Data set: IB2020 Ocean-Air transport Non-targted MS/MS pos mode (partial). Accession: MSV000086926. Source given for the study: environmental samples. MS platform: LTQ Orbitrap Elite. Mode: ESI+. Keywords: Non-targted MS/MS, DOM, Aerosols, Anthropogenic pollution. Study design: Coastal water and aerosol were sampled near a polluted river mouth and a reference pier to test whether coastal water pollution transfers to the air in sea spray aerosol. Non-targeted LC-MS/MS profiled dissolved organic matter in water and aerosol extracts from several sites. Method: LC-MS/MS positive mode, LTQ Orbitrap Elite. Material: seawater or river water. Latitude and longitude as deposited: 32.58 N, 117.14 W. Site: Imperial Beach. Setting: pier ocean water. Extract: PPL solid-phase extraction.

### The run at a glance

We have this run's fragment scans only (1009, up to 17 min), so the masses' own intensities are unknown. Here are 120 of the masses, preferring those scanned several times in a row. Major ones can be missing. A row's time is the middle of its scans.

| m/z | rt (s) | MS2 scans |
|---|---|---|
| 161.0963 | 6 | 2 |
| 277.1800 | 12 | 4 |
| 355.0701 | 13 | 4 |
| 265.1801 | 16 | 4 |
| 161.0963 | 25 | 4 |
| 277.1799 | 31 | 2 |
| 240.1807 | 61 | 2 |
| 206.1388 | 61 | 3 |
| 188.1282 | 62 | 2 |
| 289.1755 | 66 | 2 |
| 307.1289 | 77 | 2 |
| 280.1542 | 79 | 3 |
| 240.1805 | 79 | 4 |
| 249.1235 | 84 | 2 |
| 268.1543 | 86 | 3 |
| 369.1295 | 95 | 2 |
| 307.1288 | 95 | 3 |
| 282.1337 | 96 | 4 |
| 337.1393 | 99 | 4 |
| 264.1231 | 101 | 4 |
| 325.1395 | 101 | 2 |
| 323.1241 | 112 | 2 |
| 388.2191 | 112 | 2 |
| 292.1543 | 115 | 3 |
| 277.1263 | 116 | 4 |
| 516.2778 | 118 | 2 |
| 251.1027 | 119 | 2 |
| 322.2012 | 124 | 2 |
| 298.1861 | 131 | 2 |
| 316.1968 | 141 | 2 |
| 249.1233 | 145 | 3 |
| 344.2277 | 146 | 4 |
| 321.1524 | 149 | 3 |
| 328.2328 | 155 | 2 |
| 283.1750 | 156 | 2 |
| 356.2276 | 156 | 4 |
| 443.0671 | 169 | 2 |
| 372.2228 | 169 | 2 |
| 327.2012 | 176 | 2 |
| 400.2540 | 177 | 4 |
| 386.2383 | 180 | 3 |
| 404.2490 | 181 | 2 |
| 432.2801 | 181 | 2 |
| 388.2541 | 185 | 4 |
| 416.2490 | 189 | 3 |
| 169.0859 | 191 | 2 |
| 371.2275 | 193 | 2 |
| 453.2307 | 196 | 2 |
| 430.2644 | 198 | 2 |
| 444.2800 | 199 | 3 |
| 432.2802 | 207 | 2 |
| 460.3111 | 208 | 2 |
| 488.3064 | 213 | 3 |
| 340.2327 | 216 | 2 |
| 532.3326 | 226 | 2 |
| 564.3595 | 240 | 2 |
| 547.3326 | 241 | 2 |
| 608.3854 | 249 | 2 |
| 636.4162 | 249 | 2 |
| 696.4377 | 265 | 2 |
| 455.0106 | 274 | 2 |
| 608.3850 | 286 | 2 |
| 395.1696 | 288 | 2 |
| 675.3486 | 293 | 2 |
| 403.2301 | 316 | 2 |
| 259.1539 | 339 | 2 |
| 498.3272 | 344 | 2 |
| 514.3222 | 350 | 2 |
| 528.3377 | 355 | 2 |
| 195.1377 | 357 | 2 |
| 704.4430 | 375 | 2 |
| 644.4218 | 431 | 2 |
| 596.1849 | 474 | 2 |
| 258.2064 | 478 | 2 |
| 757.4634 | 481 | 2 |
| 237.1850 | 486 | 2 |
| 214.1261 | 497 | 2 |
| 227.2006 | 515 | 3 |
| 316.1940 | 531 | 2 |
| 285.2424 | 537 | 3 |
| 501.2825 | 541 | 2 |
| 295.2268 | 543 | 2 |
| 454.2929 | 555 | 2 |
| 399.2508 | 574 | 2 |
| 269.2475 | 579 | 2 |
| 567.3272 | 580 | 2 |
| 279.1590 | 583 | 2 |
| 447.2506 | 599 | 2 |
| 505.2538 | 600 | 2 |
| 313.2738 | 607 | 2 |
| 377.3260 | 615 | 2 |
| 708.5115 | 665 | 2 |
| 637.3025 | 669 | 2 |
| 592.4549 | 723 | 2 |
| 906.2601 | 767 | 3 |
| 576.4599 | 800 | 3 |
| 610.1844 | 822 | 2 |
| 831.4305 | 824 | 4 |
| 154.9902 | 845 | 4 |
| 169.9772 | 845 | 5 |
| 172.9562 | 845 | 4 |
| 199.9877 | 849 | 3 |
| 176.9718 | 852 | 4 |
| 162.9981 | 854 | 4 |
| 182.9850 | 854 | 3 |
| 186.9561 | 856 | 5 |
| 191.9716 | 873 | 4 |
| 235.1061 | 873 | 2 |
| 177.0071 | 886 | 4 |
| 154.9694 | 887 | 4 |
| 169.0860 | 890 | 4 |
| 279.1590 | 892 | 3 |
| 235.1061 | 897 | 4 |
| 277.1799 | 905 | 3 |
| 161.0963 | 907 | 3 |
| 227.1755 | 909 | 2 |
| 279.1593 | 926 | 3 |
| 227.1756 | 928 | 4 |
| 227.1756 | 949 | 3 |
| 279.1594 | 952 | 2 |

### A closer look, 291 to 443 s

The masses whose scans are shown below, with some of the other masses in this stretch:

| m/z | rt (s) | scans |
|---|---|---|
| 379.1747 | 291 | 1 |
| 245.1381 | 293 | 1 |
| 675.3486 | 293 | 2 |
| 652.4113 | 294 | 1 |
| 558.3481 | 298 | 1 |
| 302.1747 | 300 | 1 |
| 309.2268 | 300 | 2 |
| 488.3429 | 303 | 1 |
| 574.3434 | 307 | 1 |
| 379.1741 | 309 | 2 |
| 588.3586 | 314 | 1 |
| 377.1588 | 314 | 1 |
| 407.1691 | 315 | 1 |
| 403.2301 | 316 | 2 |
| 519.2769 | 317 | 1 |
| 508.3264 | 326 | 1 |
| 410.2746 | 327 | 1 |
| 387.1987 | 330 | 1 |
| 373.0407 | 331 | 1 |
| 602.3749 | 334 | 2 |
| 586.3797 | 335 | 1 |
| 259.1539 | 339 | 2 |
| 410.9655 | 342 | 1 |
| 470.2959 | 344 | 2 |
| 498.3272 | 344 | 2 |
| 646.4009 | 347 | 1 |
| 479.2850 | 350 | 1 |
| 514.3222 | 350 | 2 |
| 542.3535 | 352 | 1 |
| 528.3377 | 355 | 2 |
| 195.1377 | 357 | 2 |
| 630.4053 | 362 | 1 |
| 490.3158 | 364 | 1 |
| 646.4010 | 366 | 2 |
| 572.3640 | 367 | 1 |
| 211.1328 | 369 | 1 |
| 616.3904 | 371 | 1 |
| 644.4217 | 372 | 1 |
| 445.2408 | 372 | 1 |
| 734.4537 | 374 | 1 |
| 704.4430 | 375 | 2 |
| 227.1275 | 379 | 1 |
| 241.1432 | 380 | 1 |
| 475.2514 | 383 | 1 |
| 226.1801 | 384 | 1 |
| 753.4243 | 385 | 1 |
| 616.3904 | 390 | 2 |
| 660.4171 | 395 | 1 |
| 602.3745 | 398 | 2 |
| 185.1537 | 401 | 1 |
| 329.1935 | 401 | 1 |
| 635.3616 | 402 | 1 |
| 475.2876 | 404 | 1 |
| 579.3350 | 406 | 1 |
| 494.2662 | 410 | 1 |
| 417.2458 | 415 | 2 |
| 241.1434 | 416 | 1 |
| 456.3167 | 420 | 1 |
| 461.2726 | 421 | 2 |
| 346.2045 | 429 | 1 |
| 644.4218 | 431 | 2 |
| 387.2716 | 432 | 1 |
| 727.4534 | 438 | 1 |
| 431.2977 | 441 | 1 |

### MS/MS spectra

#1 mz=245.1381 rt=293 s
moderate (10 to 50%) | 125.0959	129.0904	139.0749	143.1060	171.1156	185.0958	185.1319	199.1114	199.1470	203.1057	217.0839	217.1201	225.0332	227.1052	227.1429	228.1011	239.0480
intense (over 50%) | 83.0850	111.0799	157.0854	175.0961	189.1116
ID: Ranked ion formulas (unconfirmed): C12H21O5+ 0.67. The first would be C12H20O5 as [M+H]+. Neutral losses: C6H10O5 to 83.0850. By mass alone: 157.0854 C8H13O3+, 143.1060 C8H15O2+, 139.0749 C8H11O2+, 111.0799 C7H11O+, 83.0850 C6H11+.

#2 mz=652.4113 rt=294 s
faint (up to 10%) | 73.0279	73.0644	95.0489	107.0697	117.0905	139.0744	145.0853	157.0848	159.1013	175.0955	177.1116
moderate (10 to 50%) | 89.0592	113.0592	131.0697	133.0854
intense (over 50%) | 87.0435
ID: [M+NH4]+ of C28H58O15; best candidate, uncertain: HO-PEG14-OH, OCCOCCOCCOCCOCCOCCOCCOCCOCCOCCOCCOCCOCCOCCO.
Candidates for C28H58O15 [M+NH4]+, with the chance of each:
HO-PEG14-OH, OCCOCCOCCOCCOCCOCCOCCOCCOCCOCCOCCOCCOCCOCCO: 69%
something else: 31%

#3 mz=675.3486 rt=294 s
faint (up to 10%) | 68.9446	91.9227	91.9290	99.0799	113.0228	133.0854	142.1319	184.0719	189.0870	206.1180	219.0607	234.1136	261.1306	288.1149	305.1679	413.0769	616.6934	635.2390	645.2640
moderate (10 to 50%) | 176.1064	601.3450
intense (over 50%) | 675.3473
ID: Neutral losses: C2H2O3 to 601.3450. By mass alone: 133.0854 C6H13O3+, 113.0228 C5H5O3+, 99.0799 C6H11O+.

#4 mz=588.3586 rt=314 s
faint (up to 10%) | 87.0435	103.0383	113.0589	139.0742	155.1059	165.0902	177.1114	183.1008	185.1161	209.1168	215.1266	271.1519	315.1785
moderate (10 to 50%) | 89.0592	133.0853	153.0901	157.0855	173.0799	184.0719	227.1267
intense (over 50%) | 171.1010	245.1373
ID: Tentative composition C26H54NO13+.

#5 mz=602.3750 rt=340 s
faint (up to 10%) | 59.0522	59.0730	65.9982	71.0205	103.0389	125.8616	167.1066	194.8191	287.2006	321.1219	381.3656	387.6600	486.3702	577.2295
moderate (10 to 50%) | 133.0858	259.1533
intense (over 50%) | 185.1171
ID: C27H56NO13+; most likely C27H52O13 as [M+NH4]+. No structure assigned. This scan alone may not settle the call.
Candidates for C27H52O13 [M+NH4]+, with the chance of each:
C#CCOCCOCCOCCOCCOCCOCCOCCOCCOCCOCCOCCOCCO: 14%
CC(=O)CCCCC(=O)OCCOCCOCCOCCOCCOCCOCCOCCOCCOCCO (in silico): 10%
CC(C)=CC(=O)OCCOCCOCCOCCOCCOCCOCCOCCOCCOCCOCCO: 5%
CC=C(C)C(=O)OCCOCCOCCOCCOCCOCCOCCOCCOCCOCCOCCO: 4%
something else: 67%

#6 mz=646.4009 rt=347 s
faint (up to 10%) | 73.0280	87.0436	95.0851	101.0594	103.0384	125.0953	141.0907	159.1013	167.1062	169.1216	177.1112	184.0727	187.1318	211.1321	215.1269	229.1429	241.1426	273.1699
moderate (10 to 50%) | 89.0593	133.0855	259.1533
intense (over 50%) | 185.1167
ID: C29H60NO14+; most likely C29H56O14 as [M+NH4]+. No structure assigned. This scan alone may not settle the call.
Candidates for C29H56O14 [M+NH4]+, with the chance of each:
C#CCOCCOCCOCCOCCOCCOCCOCCOCCOCCOCCOCCOCCOCCO: 13%
something else: 87%

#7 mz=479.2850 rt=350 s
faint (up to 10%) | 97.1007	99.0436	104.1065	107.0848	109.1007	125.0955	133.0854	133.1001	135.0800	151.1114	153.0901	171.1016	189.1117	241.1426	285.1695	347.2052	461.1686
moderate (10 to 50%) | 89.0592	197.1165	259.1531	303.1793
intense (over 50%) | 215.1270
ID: C23H43O10+; most likely C23H42O10 as [M+H]+. No structure assigned.
Candidates for C23H42O10 [M+H]+, with the chance of each:
O=C1CCCCCCCC(=O)OCCOCCOCCOCCOCCOCCOCCO1 (in silico): 22%
something else: 78%

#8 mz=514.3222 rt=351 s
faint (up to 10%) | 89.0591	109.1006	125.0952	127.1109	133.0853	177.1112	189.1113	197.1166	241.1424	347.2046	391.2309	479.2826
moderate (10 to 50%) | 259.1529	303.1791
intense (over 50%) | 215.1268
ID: C23H48NO11+; most likely C23H44O11 as [M+NH4]+. No structure assigned.
Candidates for C23H44O11 [M+NH4]+, with the chance of each:
O=C(O)CCCCCCCC(=O)OCCOCCOCCOCCOCCOCCOCCO (in silico): 15%
O=C(CCCCCCCC(=O)OCCOCCOCCOCCO)OCCOCCOCCO (in silico): 7%
something else: 78%

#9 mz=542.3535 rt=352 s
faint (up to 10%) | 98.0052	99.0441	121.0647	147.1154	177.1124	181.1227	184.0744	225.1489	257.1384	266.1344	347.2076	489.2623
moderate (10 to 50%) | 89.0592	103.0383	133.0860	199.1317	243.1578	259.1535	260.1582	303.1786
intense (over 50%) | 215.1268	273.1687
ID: C25H52NO11+; most likely C25H48O11 as [M+NH4]+. No structure assigned. This scan alone may not settle the call.

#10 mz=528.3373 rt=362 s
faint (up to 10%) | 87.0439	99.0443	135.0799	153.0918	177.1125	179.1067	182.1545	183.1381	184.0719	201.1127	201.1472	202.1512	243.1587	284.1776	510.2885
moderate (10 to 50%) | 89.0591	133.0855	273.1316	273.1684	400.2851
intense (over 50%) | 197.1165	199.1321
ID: Tentative composition C24H50NO11+. This ion alone may not settle the call.

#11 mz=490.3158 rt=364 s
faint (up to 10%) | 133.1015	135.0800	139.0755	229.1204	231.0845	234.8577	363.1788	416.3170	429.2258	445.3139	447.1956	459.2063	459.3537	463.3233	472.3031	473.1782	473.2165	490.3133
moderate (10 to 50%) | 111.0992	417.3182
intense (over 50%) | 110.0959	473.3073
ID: Composition C28H44NO6+; not identified further. This scan alone may not settle the call. Much of the strong signal is not assigned to this ion.

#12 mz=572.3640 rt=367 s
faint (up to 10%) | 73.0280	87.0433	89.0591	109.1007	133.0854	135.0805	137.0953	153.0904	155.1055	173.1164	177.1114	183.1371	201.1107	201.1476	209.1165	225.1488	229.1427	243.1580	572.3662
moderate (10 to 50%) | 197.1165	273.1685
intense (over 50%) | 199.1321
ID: Tentative composition C26H54NO12+. This ion alone may not settle the call.

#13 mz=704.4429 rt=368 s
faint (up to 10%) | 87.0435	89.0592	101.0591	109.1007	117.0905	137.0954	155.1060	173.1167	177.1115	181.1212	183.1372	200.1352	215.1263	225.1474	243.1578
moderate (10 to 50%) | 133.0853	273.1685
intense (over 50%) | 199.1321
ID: Tentative composition C32H66NO15+. The call may need more than this one scan.

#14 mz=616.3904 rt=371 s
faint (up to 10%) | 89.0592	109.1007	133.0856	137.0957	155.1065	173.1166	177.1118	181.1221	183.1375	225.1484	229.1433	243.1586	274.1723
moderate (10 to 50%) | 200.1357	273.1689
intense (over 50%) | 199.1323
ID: Tentative composition C28H58NO13+. This ion alone may not settle the call.

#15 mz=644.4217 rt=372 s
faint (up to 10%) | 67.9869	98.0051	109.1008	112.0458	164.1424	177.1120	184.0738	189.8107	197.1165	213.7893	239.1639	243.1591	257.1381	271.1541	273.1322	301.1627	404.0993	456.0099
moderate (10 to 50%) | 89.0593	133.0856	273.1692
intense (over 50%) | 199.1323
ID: By mass alone: 133.0856 C6H13O3+, 89.0593 C4H9O2+.

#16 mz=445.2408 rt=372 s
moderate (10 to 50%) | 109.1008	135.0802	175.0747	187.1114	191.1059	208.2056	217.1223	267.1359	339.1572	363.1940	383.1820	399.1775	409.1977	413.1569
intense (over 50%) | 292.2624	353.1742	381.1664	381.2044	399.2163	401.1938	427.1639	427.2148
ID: Tentative composition C26H37O4S+. This ion alone may not settle the call.

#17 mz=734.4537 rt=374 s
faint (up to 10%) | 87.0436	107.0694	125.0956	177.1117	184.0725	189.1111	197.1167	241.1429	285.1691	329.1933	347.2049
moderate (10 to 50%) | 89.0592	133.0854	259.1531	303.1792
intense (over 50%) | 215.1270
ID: C33H68NO16+; most likely C33H64O16 as [M+NH4]+. No structure assigned.

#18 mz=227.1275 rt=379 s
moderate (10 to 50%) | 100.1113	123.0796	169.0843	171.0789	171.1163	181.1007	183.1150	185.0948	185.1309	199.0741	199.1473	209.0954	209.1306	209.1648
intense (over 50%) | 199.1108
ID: Tentative composition C12H19O4+. May be an in-source fragment.

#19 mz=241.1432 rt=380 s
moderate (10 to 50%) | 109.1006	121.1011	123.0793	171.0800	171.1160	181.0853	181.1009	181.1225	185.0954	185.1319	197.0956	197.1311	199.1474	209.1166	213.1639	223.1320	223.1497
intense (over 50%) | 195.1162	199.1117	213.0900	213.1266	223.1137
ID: Tentative composition C13H21O4+. This scan alone may not settle the call.

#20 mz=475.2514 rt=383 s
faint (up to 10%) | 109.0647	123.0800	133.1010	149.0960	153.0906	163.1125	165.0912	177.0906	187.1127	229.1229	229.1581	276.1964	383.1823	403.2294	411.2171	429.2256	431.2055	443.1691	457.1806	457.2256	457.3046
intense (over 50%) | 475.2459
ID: By mass alone: 153.0906 C9H13O2+, 133.1010 C10H13+, 123.0800 C8H11O+, 109.0647 C7H9O+.

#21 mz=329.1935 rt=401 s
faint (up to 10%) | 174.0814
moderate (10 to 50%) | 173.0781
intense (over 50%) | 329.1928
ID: Tentative composition C15H30NaO6+.

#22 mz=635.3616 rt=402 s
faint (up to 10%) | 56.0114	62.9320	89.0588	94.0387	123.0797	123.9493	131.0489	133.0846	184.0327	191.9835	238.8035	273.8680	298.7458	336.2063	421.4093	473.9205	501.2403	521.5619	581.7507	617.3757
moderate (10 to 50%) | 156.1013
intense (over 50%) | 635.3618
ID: Composition C29H56NaO13+; not identified further. This ion alone may not settle the call.

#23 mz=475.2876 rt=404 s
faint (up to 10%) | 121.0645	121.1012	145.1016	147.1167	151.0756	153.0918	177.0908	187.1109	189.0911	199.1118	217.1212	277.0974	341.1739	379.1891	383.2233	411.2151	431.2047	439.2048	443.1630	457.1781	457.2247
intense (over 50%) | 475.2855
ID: Tentative composition C28H43O4S+.

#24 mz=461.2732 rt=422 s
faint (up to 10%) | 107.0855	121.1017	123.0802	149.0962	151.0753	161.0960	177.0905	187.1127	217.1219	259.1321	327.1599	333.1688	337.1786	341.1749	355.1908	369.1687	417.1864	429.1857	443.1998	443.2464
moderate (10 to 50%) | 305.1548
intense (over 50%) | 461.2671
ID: By mass alone: 123.0802 C8H11O+, 107.0855 C8H11+.

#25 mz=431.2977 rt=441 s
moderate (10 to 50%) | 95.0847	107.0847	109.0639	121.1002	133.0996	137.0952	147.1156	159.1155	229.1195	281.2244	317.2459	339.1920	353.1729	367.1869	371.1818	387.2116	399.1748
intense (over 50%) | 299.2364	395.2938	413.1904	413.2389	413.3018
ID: By mass alone: 147.1156 C11H15+, 137.0952 C9H13O+, 121.1002 C9H13+, 107.0847 C8H11+, 95.0847 C7H11+.

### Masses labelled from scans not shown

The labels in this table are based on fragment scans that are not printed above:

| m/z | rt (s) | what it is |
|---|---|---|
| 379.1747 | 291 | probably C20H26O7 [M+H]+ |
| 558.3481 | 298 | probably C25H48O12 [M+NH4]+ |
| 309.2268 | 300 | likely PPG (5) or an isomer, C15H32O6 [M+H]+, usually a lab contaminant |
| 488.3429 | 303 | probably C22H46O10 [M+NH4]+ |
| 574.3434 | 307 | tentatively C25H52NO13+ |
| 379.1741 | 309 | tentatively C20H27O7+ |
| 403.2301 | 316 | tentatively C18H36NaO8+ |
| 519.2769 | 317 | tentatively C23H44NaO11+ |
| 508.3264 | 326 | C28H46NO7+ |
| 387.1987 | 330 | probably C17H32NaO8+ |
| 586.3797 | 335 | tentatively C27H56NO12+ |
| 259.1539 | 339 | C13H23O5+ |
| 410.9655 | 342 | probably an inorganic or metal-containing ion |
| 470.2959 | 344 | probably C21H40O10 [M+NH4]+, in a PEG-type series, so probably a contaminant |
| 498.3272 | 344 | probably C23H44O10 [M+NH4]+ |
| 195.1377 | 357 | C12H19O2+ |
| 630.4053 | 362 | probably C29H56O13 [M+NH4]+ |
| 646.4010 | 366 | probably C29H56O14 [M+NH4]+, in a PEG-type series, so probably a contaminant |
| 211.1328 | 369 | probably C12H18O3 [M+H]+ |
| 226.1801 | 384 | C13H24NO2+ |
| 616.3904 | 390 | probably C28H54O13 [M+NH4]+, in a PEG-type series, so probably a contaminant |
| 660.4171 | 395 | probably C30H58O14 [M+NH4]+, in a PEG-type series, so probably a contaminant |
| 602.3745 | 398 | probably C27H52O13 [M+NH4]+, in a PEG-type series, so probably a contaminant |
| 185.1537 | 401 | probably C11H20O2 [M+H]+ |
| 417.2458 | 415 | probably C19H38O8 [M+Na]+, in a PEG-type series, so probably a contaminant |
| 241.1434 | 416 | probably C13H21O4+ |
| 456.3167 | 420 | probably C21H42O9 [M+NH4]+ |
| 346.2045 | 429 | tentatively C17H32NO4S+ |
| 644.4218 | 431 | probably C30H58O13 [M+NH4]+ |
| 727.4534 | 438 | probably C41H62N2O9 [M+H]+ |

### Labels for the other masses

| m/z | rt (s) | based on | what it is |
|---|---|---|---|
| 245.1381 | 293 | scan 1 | unlabelled |
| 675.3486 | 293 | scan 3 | unlabelled |
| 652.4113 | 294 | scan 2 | tentatively HO-PEG14-OH, C28H58O15 [M+NH4]+, usually a lab contaminant |
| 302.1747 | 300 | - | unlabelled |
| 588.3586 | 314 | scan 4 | tentatively C26H54NO13+ |
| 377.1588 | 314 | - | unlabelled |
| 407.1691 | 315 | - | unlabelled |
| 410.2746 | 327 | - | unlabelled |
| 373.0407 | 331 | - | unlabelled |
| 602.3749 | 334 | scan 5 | probably C27H52O13 [M+NH4]+, in a PEG-type series, so probably a contaminant |
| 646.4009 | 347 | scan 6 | probably C29H56O14 [M+NH4]+, in a PEG-type series, so probably a contaminant |
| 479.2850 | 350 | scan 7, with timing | probably [M+H-H2O]+ of the molecule that gives 514.3222 (C23H44O11), in a PEG-type series, so probably a contaminant |
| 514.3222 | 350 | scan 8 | probably C23H44O11 [M+NH4]+, in a PEG-type series, so probably a contaminant |
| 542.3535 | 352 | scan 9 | probably C25H48O11 [M+NH4]+ |
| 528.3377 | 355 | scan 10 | tentatively C24H50NO11+, in a PEG-type series, so probably a contaminant |
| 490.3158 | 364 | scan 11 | probably C28H44NO6+ (the spectrum may be mixed) |
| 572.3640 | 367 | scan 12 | tentatively C26H54NO12+, in a PEG-type series, so probably a contaminant |
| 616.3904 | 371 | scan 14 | tentatively C28H58NO13+, in a PEG-type series, so probably a contaminant |
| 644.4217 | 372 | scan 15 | unlabelled |
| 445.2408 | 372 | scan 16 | tentatively C26H37O4S+ |
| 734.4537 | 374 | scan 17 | probably C33H64O16 [M+NH4]+, in a PEG-type series, so probably a contaminant |
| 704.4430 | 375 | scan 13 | tentatively C32H66NO15+, in a PEG-type series, so probably a contaminant |
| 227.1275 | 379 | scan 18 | tentatively C12H19O4+ |
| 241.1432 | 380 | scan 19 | tentatively C13H21O4+ |
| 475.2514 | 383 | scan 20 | unlabelled |
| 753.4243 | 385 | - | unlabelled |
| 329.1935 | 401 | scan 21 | tentatively C15H30NaO6+, in a PEG-type series, so probably a contaminant |
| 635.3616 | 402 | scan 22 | probably C29H56NaO13+ |
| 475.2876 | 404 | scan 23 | tentatively C28H43O4S+ |
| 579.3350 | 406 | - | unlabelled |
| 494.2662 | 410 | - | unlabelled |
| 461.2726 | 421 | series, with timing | probably [M+Na]+ of the molecule that gives 456.3167 (C21H42O9) |
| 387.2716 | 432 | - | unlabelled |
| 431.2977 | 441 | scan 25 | unlabelled |

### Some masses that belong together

- At 350 s, 2 masses probably come from one molecule, C23H44O11, in a PEG-type series, so probably a contaminant: 514.3222 [M+NH4]+ and 479.2850 [M+H-H2O]+.
- At 420 s, 2 masses probably come from one molecule, C21H42O9: 456.3167 [M+NH4]+ and 461.2726 [M+Na]+.